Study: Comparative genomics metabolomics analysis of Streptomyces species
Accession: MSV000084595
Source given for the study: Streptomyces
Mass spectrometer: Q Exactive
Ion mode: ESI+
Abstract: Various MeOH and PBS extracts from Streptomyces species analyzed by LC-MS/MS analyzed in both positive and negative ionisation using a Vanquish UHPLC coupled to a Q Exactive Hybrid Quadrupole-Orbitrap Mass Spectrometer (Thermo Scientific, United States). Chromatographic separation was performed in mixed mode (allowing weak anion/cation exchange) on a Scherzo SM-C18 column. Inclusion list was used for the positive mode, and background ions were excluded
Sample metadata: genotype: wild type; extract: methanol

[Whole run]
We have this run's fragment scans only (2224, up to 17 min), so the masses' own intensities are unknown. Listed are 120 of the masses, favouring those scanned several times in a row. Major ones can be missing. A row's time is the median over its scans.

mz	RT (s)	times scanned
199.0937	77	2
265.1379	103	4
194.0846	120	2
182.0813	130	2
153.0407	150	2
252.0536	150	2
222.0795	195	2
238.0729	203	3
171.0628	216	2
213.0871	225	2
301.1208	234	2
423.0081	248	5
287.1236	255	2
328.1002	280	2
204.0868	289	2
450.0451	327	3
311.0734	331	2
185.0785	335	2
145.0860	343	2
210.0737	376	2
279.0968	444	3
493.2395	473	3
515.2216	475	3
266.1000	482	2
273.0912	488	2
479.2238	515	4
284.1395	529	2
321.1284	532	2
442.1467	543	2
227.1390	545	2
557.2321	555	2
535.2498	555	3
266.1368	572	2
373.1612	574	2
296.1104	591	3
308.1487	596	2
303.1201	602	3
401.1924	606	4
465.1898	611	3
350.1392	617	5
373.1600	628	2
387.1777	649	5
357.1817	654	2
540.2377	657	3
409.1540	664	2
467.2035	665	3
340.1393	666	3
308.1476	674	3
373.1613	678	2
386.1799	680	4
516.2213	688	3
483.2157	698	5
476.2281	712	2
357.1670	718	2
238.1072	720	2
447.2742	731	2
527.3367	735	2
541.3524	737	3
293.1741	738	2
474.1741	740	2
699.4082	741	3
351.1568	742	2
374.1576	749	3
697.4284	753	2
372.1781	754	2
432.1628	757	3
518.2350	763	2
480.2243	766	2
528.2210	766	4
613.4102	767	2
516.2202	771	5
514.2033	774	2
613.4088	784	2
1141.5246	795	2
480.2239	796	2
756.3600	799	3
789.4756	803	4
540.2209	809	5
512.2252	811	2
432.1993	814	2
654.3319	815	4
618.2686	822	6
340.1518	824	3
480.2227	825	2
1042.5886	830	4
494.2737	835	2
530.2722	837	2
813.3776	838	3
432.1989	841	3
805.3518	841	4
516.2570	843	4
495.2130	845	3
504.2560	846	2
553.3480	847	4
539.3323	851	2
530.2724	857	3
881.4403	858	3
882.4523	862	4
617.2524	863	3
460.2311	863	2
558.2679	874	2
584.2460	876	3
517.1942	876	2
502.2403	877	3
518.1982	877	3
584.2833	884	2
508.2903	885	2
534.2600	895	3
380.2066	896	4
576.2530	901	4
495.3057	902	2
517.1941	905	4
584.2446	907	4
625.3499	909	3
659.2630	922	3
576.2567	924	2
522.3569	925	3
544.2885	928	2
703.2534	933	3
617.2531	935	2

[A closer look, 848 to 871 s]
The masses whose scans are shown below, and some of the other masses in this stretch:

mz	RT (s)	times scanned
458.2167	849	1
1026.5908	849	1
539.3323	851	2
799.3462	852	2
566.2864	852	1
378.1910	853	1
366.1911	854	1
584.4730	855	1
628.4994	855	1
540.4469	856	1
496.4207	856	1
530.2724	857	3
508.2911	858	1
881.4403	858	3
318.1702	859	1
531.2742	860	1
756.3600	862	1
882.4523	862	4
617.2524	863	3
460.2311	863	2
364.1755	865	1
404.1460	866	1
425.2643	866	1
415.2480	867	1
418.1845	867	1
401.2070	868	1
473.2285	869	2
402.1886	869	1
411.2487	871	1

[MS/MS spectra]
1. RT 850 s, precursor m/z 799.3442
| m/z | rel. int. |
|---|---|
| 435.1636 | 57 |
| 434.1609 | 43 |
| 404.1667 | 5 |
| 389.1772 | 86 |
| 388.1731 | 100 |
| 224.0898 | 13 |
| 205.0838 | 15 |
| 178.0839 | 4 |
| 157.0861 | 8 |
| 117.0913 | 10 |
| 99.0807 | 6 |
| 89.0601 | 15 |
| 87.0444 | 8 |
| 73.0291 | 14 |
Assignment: Low-mass fragments fit 157.0861 C8H13O3+, 117.0913 C6H13O2+, 89.0601 C4H9O2+, 87.0444 C4H7O2+, 73.0291 C3H5O2+.

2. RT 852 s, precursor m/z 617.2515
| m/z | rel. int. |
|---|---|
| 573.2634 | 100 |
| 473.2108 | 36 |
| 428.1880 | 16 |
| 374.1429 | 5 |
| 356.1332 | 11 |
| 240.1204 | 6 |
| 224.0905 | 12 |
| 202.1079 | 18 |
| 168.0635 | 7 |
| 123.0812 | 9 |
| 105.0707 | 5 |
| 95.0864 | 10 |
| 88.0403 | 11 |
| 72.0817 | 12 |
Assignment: Precursor loses CO2 to 573.2634. Low-mass fragments fit 123.0812 C8H11O+.

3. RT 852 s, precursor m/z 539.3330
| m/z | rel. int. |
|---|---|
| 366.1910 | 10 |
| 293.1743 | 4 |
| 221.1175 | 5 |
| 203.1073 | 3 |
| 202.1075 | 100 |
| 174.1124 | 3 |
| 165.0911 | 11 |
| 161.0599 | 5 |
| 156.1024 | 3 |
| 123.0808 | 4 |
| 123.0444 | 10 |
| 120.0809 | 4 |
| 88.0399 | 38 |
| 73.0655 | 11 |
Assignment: Best ion formula, uncertain: C31H48NaO6+. This scan alone may not settle the call. Some main peaks are unassigned, so the spectrum may be mixed.

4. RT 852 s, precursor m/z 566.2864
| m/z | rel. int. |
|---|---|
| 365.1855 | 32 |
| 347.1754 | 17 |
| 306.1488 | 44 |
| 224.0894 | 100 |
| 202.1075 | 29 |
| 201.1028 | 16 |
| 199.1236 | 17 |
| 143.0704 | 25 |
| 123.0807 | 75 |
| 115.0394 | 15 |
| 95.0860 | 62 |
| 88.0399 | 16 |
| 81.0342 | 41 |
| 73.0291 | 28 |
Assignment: Low-mass fragments fit 143.0704 C7H11O3+, 123.0807 C8H11O+, 95.0860 C7H11+, 81.0342 C5H5O+, 73.0291 C3H5O2+. Ranked ion formulas (unconfirmed): C31H40N3O7+ 0.35.

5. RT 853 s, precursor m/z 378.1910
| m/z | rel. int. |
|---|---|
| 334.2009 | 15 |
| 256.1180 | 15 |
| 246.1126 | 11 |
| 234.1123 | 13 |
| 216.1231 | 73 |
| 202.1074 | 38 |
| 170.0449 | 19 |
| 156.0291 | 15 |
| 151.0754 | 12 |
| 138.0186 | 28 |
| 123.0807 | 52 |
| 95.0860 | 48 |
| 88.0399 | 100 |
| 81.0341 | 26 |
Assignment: Precursor loses CO2 to 334.2009. C20H28NO6+; most likely C20H27NO6 as [M+H]+. No structure assigned. (p = 0.84)

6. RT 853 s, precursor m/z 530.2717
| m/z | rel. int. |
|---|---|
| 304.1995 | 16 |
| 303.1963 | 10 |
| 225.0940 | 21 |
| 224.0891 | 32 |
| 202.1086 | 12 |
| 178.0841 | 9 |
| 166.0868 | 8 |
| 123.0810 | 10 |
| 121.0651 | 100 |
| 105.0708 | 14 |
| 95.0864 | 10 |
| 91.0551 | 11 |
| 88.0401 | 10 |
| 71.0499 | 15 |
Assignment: Best ion formula, uncertain: C27H41NNaO8+. This ion alone may not settle the call. (p = 0.64)

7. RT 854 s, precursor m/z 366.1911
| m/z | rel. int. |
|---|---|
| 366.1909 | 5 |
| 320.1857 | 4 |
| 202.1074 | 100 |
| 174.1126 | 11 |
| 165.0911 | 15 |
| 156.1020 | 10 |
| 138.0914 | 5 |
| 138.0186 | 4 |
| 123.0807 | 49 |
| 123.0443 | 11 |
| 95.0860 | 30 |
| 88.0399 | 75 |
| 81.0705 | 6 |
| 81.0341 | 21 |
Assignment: Fragments: 202.1074 C9H16NO4+, 123.0807 C8H11O+, 88.0399 C3H6NO2+. Ion formula C19H28NO6+; adduct and structure open. (p = 0.99)

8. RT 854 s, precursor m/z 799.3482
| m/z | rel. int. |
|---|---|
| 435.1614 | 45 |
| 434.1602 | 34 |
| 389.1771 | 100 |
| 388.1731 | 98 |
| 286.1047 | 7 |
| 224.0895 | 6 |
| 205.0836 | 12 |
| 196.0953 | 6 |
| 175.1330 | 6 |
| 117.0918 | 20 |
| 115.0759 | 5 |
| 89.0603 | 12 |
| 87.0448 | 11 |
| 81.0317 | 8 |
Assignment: Low-mass fragments fit 117.0918 C6H13O2+, 115.0759 C6H11O2+, 89.0603 C4H9O2+, 87.0448 C4H7O2+.

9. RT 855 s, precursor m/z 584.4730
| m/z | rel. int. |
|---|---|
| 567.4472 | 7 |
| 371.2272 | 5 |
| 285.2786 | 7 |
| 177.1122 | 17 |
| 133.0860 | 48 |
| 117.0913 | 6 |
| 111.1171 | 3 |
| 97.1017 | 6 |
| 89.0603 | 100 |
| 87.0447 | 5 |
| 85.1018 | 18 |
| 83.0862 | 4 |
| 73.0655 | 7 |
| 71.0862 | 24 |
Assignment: Level 3: related to the [M+NH4]+ ion of Polidocanol, CCCCCCCCCCCCOCCOCCOCCOCCOCCOCCOCCOCCOCCO, with -O (-15.9949 Da). 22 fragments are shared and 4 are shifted. Formula C30H62O9, [M+NH4]+. Suggests one oxygen fewer (a deoxy form). The link is tentative.

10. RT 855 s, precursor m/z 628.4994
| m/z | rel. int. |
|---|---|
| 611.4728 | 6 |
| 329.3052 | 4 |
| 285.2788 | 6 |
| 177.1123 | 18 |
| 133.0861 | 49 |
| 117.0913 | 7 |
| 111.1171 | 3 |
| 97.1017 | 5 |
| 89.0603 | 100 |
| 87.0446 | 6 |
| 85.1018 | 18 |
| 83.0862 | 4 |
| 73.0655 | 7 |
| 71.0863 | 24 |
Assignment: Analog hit: Polidocanol | CCCCCCCCCCCCOCCOCCOCCOCCOCCOCCOCCOCCOCCO | [M+NH4]+ | delta +28.0313 | +C2H4. 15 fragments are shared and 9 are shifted. That gives C32H66O10 ([M+NH4]+). Most simply C2H4 more (chain two carbons longer, or two methyls), position undetermined.

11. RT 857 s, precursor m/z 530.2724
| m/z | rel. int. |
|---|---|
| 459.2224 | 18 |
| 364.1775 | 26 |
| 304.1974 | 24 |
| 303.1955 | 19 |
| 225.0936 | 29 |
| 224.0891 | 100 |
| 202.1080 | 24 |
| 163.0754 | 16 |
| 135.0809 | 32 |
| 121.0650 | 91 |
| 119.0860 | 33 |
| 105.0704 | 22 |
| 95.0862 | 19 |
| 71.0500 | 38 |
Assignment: Best ion formula, uncertain: C27H41NNaO8+. This ion alone may not settle the call. (p = 0.69)

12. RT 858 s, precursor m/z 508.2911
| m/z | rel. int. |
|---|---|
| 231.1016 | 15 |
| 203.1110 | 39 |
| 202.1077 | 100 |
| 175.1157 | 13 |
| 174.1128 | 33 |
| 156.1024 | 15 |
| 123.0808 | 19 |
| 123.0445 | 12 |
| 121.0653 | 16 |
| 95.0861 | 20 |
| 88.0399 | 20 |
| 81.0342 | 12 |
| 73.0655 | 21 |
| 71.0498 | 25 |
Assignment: Best ion formula, uncertain: C27H42NO8+. (p = 0.70)

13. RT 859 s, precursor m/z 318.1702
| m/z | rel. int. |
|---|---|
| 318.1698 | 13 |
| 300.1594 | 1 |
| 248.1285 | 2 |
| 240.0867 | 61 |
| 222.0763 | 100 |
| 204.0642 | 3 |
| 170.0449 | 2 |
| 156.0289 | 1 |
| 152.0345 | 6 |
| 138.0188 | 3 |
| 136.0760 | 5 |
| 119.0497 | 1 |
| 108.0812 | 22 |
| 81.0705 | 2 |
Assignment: Assigned ions: 222.0763 C11H12NO4+, 108.0812 C7H10N+. Ion formula C18H24NO4+; adduct and structure open. (p = 0.99)

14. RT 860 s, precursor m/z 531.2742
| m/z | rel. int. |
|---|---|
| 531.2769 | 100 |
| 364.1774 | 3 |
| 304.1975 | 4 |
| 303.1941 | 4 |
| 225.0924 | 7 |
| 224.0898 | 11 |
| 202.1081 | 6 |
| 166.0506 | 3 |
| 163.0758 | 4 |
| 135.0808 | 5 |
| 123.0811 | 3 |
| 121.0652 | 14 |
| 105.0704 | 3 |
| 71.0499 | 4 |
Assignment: Low-mass fragments fit 135.0808 C9H11O+, 123.0811 C8H11O+, 121.0652 C8H9O+, 105.0704 C8H9+.

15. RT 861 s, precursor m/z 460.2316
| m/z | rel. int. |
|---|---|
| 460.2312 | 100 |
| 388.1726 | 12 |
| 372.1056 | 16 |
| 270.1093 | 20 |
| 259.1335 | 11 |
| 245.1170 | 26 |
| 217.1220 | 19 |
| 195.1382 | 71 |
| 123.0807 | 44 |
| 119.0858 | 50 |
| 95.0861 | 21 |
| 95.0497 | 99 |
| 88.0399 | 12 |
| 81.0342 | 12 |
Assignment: Low-mass fragments fit 123.0807 C8H11O+, 119.0858 C9H11+, 95.0861 C7H11+, 95.0497 C6H7O+, 81.0342 C5H5O+.

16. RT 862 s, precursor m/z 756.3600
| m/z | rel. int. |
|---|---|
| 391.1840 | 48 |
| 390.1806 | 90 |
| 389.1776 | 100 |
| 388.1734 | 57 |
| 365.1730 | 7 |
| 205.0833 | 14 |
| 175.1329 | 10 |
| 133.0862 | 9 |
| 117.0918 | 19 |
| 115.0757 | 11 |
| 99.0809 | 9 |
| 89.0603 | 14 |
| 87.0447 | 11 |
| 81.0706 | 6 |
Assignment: Low-mass fragments fit 133.0862 C6H13O3+, 117.0918 C6H13O2+, 115.0757 C6H11O2+, 89.0603 C4H9O2+, 87.0447 C4H7O2+.

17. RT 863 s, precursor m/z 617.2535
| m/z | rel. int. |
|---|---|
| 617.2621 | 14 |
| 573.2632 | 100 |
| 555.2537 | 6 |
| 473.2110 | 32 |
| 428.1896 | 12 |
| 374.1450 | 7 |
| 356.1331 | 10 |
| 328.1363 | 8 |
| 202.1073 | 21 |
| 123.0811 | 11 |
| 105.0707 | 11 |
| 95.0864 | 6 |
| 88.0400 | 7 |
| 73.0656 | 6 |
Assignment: Precursor loses CO2 to 573.2632. Low-mass fragments fit 123.0811 C8H11O+, 88.0400 C3H6NO2+.

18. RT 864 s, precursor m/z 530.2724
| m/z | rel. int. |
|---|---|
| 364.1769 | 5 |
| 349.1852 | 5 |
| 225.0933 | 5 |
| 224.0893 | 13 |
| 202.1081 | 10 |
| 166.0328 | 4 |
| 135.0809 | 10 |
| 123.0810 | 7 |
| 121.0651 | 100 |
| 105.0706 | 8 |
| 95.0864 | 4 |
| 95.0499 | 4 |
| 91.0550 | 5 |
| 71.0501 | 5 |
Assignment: Low-mass fragments fit 135.0809 C9H11O+, 123.0810 C8H11O+, 121.0651 C8H9O+, 105.0706 C8H9+.

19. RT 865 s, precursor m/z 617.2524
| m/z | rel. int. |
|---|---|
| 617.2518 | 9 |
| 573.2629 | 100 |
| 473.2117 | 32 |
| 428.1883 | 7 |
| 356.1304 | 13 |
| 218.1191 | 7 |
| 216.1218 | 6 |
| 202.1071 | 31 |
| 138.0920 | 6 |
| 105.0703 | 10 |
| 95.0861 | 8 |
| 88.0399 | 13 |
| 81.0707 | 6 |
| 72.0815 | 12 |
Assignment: Precursor loses CO2 to 573.2629. Low-mass fragments fit 138.0920 C8H12NO+, 105.0703 C8H9+, 95.0861 C7H11+, 88.0399 C3H6NO2+, 72.0815 C4H10N+.

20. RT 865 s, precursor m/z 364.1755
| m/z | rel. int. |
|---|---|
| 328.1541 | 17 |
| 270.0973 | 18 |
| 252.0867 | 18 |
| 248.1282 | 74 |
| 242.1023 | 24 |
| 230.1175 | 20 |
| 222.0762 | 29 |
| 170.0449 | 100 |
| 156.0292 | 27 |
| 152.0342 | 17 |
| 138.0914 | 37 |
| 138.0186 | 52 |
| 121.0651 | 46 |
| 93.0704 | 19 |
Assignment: C19H26NO6+; most likely C19H25NO6 as [M+H]+. No structure assigned. (p = 0.81). Class: Fatty Acyls.
Structure candidates for C19H25NO6 [M+H]+, most likely first: CC=CC=CC=CC(O)=C1C(=O)C(CC(O)(C(=O)O)C(C)C)N(C)C1=O (in silico) 21% | something else 79%

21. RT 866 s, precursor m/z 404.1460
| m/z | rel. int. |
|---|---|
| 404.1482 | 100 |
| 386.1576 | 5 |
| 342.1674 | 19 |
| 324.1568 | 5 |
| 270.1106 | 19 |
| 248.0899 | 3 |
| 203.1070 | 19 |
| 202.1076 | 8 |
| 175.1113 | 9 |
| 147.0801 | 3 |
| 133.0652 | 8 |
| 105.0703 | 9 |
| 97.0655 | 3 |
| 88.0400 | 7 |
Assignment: Low-mass fragments fit 105.0703 C8H9+, 97.0655 C6H9O+, 88.0400 C3H6NO2+.

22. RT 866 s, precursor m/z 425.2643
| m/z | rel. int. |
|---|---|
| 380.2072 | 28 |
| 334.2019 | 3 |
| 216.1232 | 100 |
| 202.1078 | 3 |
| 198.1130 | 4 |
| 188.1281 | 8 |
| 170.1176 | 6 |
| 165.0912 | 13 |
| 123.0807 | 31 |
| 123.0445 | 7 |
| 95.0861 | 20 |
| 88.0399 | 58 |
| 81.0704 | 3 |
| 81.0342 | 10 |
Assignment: Precursor loses C2H7N to 380.2072. Low-mass fragments fit 123.0807 C8H11O+, 123.0445 C7H7O2+, 95.0861 C7H11+, 88.0399 C3H6NO2+, 81.0342 C5H5O+. Ranked ion formulas (unconfirmed): C22H37N2O6+ 0.59.

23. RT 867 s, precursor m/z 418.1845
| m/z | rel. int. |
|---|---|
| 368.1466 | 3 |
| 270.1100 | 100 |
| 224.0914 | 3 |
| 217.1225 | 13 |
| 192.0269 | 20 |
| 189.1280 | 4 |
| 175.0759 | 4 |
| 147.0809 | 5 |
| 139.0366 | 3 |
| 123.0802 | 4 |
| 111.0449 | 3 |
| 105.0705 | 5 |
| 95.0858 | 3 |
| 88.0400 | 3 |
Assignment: C20H29NNaO7+; most likely C20H29NO7 as [M+Na]+. No structure assigned. (p = 0.86)

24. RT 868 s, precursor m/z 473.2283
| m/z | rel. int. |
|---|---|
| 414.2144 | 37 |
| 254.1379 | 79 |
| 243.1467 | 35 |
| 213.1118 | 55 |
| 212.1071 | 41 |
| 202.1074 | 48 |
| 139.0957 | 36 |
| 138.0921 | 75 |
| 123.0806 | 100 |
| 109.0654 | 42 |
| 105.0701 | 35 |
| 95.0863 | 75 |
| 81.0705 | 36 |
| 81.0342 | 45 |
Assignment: Best ion formula, uncertain: C25H33N2O7+. (p = 0.58)

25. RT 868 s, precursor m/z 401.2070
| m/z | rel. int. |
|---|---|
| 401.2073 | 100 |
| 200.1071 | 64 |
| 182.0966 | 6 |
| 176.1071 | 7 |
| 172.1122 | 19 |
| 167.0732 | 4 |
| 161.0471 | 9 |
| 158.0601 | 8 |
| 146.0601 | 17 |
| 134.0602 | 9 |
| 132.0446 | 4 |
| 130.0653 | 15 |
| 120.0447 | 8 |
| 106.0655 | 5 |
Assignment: Ranked ion formulas (unconfirmed): C22H29N2O5+ 0.78. If right, neutral C22H28N2O5, [M+H]+. Under C22H29N2O5+: assigned product ions: 200.1071 C13H14NO+, 172.1122 C12H14N+, 146.0601 C9H8NO+, 134.0602 C8H8NO+, 130.0653 C9H8N+, 120.0447 C7H6NO+.

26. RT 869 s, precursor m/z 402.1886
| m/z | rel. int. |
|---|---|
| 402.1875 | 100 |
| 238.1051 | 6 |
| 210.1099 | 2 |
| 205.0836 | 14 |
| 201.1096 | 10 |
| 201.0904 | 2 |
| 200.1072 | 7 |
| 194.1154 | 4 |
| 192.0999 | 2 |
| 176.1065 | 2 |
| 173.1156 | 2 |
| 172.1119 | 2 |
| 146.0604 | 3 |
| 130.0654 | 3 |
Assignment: C20H29NNaO6+; most likely C20H29NO6 as [M+Na]+. No structure assigned. This ion alone may not settle the call. (p = 0.81)

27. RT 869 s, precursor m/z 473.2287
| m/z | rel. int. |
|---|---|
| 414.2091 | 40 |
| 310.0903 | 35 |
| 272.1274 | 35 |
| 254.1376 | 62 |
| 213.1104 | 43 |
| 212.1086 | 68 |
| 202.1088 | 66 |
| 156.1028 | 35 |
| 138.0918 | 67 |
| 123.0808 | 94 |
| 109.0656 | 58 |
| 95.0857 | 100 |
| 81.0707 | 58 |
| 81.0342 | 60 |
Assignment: Best ion formula, uncertain: C25H33N2O7+. (p = 0.58)

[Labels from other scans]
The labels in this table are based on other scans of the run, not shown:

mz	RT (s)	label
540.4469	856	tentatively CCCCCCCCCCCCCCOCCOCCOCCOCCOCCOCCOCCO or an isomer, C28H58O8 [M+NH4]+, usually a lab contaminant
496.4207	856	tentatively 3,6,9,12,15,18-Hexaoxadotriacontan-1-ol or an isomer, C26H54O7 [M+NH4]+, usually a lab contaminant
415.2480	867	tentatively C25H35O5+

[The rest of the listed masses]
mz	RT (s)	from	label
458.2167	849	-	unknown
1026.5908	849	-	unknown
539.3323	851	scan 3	tentatively C31H48NaO6+ (the spectrum may be mixed)
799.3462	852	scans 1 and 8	unknown
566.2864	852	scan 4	unknown
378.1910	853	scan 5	probably C20H27NO6 [M+H]+
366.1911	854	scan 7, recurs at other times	C19H28NO6+ (perhaps background, or a peak's tail)
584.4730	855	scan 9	probably C30H62O9 [M+NH4]+
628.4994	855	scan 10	probably C32H66O10 [M+NH4]+
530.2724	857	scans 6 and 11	tentatively C27H41NNaO8+
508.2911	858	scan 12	tentatively C27H42NO8+
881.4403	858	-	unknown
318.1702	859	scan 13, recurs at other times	C18H24NO4+ (perhaps background, or a peak's tail)
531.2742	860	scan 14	unknown
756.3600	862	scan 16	unknown
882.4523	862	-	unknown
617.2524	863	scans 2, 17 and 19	unknown
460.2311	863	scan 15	unknown
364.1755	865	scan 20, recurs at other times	probably C19H25NO6 [M+H]+ (perhaps background, or a peak's tail)
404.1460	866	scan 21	unknown
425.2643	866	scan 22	unknown
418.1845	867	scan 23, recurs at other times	probably C20H29NO7 [M+Na]+ (perhaps background, or a peak's tail)
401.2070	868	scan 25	unknown
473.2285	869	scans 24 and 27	tentatively C25H33N2O7+
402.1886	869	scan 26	probably C20H29NO6 [M+Na]+
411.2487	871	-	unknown